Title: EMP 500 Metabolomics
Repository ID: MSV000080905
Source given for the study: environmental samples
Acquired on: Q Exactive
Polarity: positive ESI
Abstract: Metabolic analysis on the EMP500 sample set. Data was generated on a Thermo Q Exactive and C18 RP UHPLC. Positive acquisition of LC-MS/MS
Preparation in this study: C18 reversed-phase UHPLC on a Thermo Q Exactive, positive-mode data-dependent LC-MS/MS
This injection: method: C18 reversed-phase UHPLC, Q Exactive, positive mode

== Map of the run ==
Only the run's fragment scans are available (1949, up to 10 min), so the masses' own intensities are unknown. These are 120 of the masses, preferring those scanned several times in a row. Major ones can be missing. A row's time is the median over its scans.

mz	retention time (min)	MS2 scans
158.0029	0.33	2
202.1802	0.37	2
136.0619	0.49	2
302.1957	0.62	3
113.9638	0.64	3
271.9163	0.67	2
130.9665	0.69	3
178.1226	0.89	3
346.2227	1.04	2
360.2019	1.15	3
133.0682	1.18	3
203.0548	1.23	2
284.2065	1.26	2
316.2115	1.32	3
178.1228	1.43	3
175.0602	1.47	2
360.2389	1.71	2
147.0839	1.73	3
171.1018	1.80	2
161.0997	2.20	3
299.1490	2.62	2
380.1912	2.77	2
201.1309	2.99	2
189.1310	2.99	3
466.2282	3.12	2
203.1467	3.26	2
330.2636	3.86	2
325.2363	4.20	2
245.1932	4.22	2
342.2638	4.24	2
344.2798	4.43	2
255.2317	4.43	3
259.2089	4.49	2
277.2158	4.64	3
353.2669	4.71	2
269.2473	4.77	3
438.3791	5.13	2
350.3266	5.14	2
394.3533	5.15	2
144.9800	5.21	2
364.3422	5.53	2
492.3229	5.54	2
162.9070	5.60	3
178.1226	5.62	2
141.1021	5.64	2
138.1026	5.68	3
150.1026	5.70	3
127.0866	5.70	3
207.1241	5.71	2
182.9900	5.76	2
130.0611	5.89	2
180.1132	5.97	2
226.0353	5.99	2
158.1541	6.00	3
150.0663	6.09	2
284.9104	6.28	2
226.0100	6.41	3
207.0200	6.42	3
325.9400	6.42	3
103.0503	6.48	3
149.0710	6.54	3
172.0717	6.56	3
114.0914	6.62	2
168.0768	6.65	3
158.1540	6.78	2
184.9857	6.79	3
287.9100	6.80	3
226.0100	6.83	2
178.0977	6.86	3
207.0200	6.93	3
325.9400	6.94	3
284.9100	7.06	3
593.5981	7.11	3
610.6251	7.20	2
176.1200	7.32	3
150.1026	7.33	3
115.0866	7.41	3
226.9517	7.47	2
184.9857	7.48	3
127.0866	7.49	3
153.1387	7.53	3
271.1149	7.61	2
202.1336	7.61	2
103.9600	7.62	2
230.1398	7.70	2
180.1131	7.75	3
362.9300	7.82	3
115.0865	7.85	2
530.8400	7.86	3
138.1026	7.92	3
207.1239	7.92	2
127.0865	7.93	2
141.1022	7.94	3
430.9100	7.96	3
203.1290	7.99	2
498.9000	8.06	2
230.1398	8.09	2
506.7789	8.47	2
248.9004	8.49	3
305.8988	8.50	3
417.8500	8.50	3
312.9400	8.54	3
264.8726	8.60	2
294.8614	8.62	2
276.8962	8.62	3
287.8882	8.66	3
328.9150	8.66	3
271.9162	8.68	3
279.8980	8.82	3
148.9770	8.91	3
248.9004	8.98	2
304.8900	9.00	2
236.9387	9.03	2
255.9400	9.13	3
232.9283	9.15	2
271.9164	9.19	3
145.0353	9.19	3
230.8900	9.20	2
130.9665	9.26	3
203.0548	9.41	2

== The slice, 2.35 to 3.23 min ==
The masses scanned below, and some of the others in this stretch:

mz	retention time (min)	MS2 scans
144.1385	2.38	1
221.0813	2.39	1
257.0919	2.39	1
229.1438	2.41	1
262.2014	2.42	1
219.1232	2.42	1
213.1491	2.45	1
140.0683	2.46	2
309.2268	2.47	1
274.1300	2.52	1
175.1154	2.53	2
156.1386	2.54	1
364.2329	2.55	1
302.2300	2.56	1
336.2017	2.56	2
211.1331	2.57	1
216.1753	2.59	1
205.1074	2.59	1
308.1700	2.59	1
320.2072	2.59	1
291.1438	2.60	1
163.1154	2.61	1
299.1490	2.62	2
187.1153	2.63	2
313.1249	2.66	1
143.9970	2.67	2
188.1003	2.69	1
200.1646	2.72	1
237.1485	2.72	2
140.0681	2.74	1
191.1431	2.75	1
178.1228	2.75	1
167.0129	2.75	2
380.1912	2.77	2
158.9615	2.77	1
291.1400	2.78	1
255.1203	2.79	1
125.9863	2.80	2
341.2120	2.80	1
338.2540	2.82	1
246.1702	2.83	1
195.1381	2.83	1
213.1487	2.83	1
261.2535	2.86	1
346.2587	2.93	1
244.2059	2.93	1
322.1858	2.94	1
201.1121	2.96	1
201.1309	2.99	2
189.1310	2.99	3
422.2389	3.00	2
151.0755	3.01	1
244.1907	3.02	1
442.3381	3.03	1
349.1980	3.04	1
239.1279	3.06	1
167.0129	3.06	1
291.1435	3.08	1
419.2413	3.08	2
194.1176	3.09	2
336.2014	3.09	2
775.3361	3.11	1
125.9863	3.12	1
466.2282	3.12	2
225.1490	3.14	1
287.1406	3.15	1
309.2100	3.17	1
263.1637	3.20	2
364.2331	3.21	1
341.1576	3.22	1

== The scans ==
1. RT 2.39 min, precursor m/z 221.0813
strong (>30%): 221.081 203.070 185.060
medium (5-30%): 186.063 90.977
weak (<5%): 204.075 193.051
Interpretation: Likely formula C12H12O4 ([M+H]+, ion C12H13O4+).
Peak formulas, by exact mass: m/z 185.060 C12H9O2+; m/z 193.051 C10H9O4+; m/z 203.070 C12H11O3+; m/z 221.081 precursor

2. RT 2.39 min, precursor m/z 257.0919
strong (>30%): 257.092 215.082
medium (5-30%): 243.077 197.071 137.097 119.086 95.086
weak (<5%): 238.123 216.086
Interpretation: Likely formula C14H12N2O3 ([M+H]+, ion C14H13N2O3+).
Structure candidates for C14H12N2O3 [M+H]+, most likely first: Harmic Acid Methyl Ester, COC(=O)c1nccc2c1[nH]c1cc(OC)ccc12, p=0.09; methyl 9-methyl-4-oxo-1H-pyrido[2,3-b]indole-2-carboxylate, COC(=O)c1cc(=O)c2c3ccccc3n(C)c2[nH]1, p=0.06; COC(=O)c1cc2c([nH]c3ccc(O)cc32)c(C)n1 (in silico), p=0.04; methyl 6-methoxy-9H-pyrido[3,4-b]indole-1-carboxylate, COC(=O)c1nccc2c1[nH]c1ccc(OC)cc12, p=0.04; COC(=O)c1ncc(OC)c2c1[nH]c1ccccc12, p=0.03; something else, p=0.74
Peak formulas, by exact mass: m/z 197.071 C12H9N2O+; m/z 215.082 C12H11N2O2+; m/z 243.077 C13H11N2O3+; m/z 257.092 precursor

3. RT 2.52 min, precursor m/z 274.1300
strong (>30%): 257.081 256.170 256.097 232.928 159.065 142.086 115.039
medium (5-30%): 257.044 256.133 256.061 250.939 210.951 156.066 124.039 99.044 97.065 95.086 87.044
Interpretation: By mass alone: 156.066 C7H10NO3+, 115.039 C5H7O3+, 95.086 C7H11+, 87.044 C4H7O2+.

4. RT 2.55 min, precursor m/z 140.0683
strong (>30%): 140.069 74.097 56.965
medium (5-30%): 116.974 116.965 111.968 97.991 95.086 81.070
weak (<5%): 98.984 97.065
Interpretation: Best ion formula, uncertain: C5H11NNaO2+. Possibly formed in the source. Some main peaks are unassigned, so the spectrum may be mixed.

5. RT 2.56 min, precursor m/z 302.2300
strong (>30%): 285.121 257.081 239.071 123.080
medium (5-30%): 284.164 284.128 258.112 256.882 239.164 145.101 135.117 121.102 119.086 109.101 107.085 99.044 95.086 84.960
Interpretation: By mass alone: 95.086 C7H11+.

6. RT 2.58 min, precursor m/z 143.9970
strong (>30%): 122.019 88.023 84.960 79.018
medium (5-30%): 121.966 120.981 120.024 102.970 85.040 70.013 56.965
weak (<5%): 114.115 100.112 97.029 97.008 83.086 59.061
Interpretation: By mass alone: 79.018 C5H3O+.

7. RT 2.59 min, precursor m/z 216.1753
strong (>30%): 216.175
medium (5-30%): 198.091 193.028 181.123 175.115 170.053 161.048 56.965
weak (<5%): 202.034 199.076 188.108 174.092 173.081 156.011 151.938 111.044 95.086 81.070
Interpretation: Best ion formula, uncertain: C15H22N+. This scan alone may not settle the call.

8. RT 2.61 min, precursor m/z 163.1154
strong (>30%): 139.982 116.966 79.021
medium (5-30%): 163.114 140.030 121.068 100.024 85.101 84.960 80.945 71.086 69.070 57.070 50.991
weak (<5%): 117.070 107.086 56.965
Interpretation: Likely formula C8H18OS ([M+H]+, ion C8H19OS+).
Peak formulas, by exact mass: m/z 50.991 H3OS+; m/z 57.070 C4H9+; m/z 69.070 C5H9+; m/z 71.086 C5H11+; m/z 79.021 C2H7OS+; m/z 85.101 C6H13+; m/z 121.068 C5H13OS+; m/z 163.114 precursor

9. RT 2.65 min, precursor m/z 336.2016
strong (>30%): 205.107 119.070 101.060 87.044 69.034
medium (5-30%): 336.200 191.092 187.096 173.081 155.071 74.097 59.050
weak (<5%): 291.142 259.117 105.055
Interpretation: Likely formula C15H26O7 ([M+NH4]+, ion C15H30NO7+).
Peak formulas, by exact mass: m/z 59.050 C3H7O+; m/z 69.034 C4H5O+; m/z 87.044 C4H7O2+; m/z 101.060 C5H9O2+; m/z 119.070 C5H11O3+; m/z 155.071 C8H11O3+; m/z 173.081 C8H13O4+; m/z 187.096 C9H15O4+; m/z 191.092 C8H15O5+; m/z 205.107 C9H17O5+; m/z 336.200 precursor

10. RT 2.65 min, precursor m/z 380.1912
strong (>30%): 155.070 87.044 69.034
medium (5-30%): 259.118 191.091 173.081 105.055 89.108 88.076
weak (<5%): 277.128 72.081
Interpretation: Likely CC(O)CC(=O)OC(C)CC(=O)OC(C)CC(=O)OC(C)CC(=O)O (C16H26O9, [M+NH4]+). Class: Carboxylic acids and derivatives.
Structure candidates for C16H26O9 [M+NH4]+, most likely first: CC(O)CC(=O)OC(C)CC(=O)OC(C)CC(=O)OC(C)CC(=O)O, p=0.78; something else, p=0.22
Peak formulas, by exact mass: m/z 69.034 C4H5O+; m/z 87.044 C4H7O2+; m/z 105.055 C4H9O3+; m/z 155.070 C8H11O3+; m/z 173.081 C8H13O4+; m/z 191.091 C8H15O5+; m/z 259.118 C12H19O6+

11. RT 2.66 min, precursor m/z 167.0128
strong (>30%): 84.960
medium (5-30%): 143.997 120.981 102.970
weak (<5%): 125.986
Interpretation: Reads as inorganic or metal-containing ion.

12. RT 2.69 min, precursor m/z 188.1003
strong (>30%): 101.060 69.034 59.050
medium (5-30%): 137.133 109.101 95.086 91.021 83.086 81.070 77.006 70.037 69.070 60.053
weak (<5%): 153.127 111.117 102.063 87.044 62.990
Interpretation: The ion is C9H15O4+. What was isolated is the M+1 isotope of that ion.

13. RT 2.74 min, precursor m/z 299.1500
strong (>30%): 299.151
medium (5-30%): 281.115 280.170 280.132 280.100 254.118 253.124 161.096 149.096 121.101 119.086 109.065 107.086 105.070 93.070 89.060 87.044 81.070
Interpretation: Likely formula C15H22O6 ([M+H]+, ion C15H23O6+). This scan alone may not settle the call.
Peak formulas, by exact mass: m/z 81.070 C6H9+; m/z 87.044 C4H7O2+; m/z 89.060 C4H9O2+; m/z 93.070 C7H9+; m/z 105.070 C8H9+; m/z 107.086 C8H11+; m/z 109.065 C7H9O+; m/z 119.086 C9H11+; m/z 121.101 C9H13+; m/z 149.096 C10H13O+; m/z 161.096 C11H13O+; m/z 280.132 C15H20O5+•; m/z 299.151 precursor

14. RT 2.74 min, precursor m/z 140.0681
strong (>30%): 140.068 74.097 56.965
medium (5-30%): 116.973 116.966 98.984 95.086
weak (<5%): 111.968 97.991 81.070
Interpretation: No confident match or formula.

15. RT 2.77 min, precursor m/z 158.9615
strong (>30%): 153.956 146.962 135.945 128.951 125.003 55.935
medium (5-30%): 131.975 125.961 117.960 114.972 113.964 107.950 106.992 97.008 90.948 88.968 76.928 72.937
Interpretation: Reads as salt cluster ion.

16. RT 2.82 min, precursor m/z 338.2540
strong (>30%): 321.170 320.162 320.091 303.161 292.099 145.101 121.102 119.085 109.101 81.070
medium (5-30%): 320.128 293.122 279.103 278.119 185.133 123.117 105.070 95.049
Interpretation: By mass alone: 123.117 C9H15+, 121.102 C9H13+, 119.085 C9H11+, 109.101 C8H13+, 105.070 C8H9+, 81.070 C6H9+.

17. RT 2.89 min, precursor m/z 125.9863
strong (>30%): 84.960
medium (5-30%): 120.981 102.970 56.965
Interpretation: Probably not a sample metabolite as such: calcium adduct ion, CaC3H4NO2+.

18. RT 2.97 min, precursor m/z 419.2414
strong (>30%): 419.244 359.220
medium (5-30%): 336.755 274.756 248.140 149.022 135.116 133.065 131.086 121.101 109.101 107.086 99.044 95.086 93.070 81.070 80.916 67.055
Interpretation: Best ion formula, uncertain: C24H35O6+. This scan alone may not settle the call.
Structure candidates for C24H34O6 [M+H]+, most likely first: CC(C)C1=CC23CCC4C(C)(C(=O)O)CCCC4(C)C2CC1C(C(=O)O)C3C(=O)O, p=0.31; CC(C)C1=CC23CCC4C(C)(C(=O)O)CCCC4(C)C2CC1C(OC=O)C3OC=O, p=0.03; something else, p=0.66
Peak formulas, by exact mass: m/z 67.055 C5H7+; m/z 81.070 C6H9+; m/z 93.070 C7H9+; m/z 95.086 C7H11+; m/z 99.044 C5H7O2+; m/z 107.086 C8H11+; m/z 109.101 C8H13+; m/z 121.101 C9H13+; m/z 131.086 C10H11+; m/z 133.065 C9H9O+; m/z 135.116 C10H15+; m/z 359.220 C22H31O4+; m/z 419.244 precursor

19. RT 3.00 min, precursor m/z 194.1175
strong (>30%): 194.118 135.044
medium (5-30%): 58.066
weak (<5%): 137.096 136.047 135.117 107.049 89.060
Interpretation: Likely formula C11H16NO2 ([M]+, ion C11H16NO2+).
Structure candidates for C11H16NO2 [M]+, most likely first: (4-carboxyphenyl)methyl-trimethylazanium, C[N+](C)(C)Cc1ccc(C(=O)O)cc1, p=0.57; (3-carboxyphenyl)methyl-trimethylazanium, C[N+](C)(C)Cc1cccc(C(=O)O)c1, p=0.06; something else, p=0.37
Peak formulas, by exact mass: m/z 58.066 C3H8N+; m/z 107.049 C7H7O+; m/z 135.044 C8H7O2+; m/z 194.118 precursor

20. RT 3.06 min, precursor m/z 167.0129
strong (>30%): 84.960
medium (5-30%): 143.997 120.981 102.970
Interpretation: Reads as inorganic or metal-containing ion.

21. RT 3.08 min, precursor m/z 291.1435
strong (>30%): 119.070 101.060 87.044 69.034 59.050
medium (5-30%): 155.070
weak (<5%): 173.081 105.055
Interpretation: The ion is C13H23O7+. Class: Carboxylic acids and derivatives.
Peak formulas, by exact mass: m/z 59.050 C3H7O+; m/z 69.034 C4H5O+; m/z 87.044 C4H7O2+; m/z 101.060 C5H9O2+; m/z 119.070 C5H11O3+; m/z 155.070 C8H11O3+

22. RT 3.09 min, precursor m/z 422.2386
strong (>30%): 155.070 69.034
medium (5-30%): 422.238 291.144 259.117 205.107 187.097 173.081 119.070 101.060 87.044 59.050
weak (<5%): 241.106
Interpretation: Best ion formula, uncertain: C19H36NO9+.
Peak formulas, by exact mass: m/z 59.050 C3H7O+; m/z 69.034 C4H5O+; m/z 87.044 C4H7O2+; m/z 101.060 C5H9O2+; m/z 119.070 C5H11O3+; m/z 155.070 C8H11O3+; m/z 173.081 C8H13O4+; m/z 187.097 C9H15O4+; m/z 205.107 C9H17O5+; m/z 259.117 C12H19O6+; m/z 291.144 C13H23O7+; m/z 422.238 precursor

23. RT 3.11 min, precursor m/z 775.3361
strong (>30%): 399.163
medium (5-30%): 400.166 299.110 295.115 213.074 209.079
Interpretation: Best ion formula, uncertain: C34H56NaO18+. Another ion of the same compound would help confirm this.
Peak formulas, by exact mass: m/z 209.079 C9H14NaO4+; m/z 213.074 C8H14NaO5+; m/z 295.115 C13H20NaO6+; m/z 299.110 C12H20NaO7+

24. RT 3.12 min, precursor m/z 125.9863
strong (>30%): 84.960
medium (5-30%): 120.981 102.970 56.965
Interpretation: Probably not a sample metabolite as such: calcium adduct ion, CaC3H4NO2+.

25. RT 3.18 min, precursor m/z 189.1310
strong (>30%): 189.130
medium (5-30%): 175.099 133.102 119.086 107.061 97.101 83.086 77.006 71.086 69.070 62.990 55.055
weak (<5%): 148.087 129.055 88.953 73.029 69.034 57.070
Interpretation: Likely formula C10H20OS ([M+H]+, ion C10H21OS+).
Structure candidates for C10H20OS [M+H]+, most likely first: CCCCCCCCCC=S=O (in silico), p=0.15; something else, p=0.85
Peak formulas, by exact mass: m/z 55.055 C4H7+; m/z 57.070 C4H9+; m/z 62.990 CH3OS+; m/z 69.034 C4H5O+; m/z 69.070 C5H9+; m/z 71.086 C5H11+; m/z 77.006 C2H5OS+; m/z 83.086 C6H11+; m/z 97.101 C7H13+; m/z 189.130 precursor

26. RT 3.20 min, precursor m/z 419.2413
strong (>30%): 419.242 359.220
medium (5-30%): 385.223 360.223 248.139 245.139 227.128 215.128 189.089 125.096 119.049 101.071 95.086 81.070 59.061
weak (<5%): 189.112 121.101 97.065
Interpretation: Best ion formula, uncertain: C22H36NaO6+.
Peak formulas, by exact mass: m/z 81.070 C6H9+; m/z 95.086 C7H11+; m/z 119.049 C8H7O+; m/z 125.096 C8H13O+; m/z 189.089 C10H14NaO2+; m/z 215.128 C11H19O4+; m/z 227.128 C12H19O4+; m/z 245.139 C12H21O5+; m/z 359.220 C20H32NaO4+; m/z 419.242 precursor

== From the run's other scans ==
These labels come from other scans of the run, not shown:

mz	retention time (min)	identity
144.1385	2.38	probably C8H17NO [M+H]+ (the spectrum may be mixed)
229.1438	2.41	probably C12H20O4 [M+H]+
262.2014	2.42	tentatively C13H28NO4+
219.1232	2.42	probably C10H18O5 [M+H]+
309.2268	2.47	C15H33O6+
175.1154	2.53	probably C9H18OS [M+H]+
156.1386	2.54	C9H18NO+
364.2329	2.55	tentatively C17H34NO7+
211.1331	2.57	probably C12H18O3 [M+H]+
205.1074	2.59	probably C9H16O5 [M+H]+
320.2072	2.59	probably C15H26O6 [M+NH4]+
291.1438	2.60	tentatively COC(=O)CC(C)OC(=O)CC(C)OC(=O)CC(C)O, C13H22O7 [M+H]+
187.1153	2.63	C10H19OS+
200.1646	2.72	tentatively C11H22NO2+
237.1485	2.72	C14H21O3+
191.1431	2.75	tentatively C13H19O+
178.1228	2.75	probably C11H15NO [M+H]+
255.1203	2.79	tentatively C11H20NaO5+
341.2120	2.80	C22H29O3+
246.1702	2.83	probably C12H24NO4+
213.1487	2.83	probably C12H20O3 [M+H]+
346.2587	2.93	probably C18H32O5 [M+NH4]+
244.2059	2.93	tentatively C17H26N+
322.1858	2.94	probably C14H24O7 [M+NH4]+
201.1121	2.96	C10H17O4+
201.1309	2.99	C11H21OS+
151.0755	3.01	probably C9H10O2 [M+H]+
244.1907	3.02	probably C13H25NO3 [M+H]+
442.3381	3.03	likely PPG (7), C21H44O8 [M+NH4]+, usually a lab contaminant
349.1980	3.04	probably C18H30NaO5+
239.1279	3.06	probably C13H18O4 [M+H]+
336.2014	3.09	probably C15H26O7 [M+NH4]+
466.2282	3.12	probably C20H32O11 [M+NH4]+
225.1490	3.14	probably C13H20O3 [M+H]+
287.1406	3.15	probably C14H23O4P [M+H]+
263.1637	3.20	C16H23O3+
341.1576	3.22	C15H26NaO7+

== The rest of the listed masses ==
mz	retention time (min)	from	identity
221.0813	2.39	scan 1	probably C12H12O4 [M+H]+
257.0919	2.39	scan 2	probably C14H12N2O3 [M+H]+
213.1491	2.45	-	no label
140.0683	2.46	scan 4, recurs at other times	tentatively C5H11NNaO2+ (the spectrum may be mixed) (perhaps background, or a peak's tail)
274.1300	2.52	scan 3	no label
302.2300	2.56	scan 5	no label
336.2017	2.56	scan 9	probably C15H26O7 [M+NH4]+
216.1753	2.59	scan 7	tentatively C15H22N+
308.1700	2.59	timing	probably [M+NH4]+ of the molecule that gives 291.1438 (tentatively COC(=O)CC(C)OC(=O)CC(C)OC(=O)CC(C)O)
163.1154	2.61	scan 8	probably C8H18OS [M+H]+
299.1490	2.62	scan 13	probably C15H22O6 [M+H]+
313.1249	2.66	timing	probably [M+Na]+ of the molecule that gives 291.1438 (tentatively COC(=O)CC(C)OC(=O)CC(C)OC(=O)CC(C)O)
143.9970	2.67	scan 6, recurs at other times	no label (perhaps background, or a peak's tail)
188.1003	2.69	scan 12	perhaps an isotope peak of C9H15O4+
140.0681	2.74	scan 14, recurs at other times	no label (perhaps background, or a peak's tail)
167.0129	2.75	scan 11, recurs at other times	probably an inorganic or metal-containing ion (perhaps background, or a peak's tail)
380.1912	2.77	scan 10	likely CC(O)CC(=O)OC(C)CC(=O)OC(C)CC(=O)OC(C)CC(=O)O, C16H26O9 [M+NH4]+
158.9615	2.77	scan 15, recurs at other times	probably a salt cluster ion (perhaps background, or a peak's tail)
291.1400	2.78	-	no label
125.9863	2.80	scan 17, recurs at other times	probably a calcium adduct ion (perhaps background, or a peak's tail)
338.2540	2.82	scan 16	no label
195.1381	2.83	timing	probably [M+H-H2O]+ of the molecule that gives 213.1487 (C12H20O3)
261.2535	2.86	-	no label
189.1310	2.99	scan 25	probably C10H20OS [M+H]+
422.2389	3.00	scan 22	tentatively C19H36NO9+
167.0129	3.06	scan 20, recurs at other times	probably an inorganic or metal-containing ion (perhaps background, or a peak's tail)
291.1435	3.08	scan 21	C13H23O7+
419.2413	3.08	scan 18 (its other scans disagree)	tentatively C24H35O6+
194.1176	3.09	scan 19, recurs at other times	probably C11H16NO2 [M]+ (perhaps background, or a peak's tail)
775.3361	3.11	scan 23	tentatively C34H56NaO18+
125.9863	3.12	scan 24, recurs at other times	probably a calcium adduct ion (perhaps background, or a peak's tail)
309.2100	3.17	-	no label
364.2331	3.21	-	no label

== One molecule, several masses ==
- At 2.60 min, 3 masses probably come from one molecule, tentatively COC(=O)CC(C)OC(=O)CC(C)OC(=O)CC(C)O (C13H22O7): 291.1438 [M+H]+, 313.1249 [M+Na]+ and 308.1700 [M+NH4]+.
- At 2.83 min, 2 masses probably come from one molecule, C12H20O3: 213.1487 [M+H]+ and 195.1381 [M+H-H2O]+.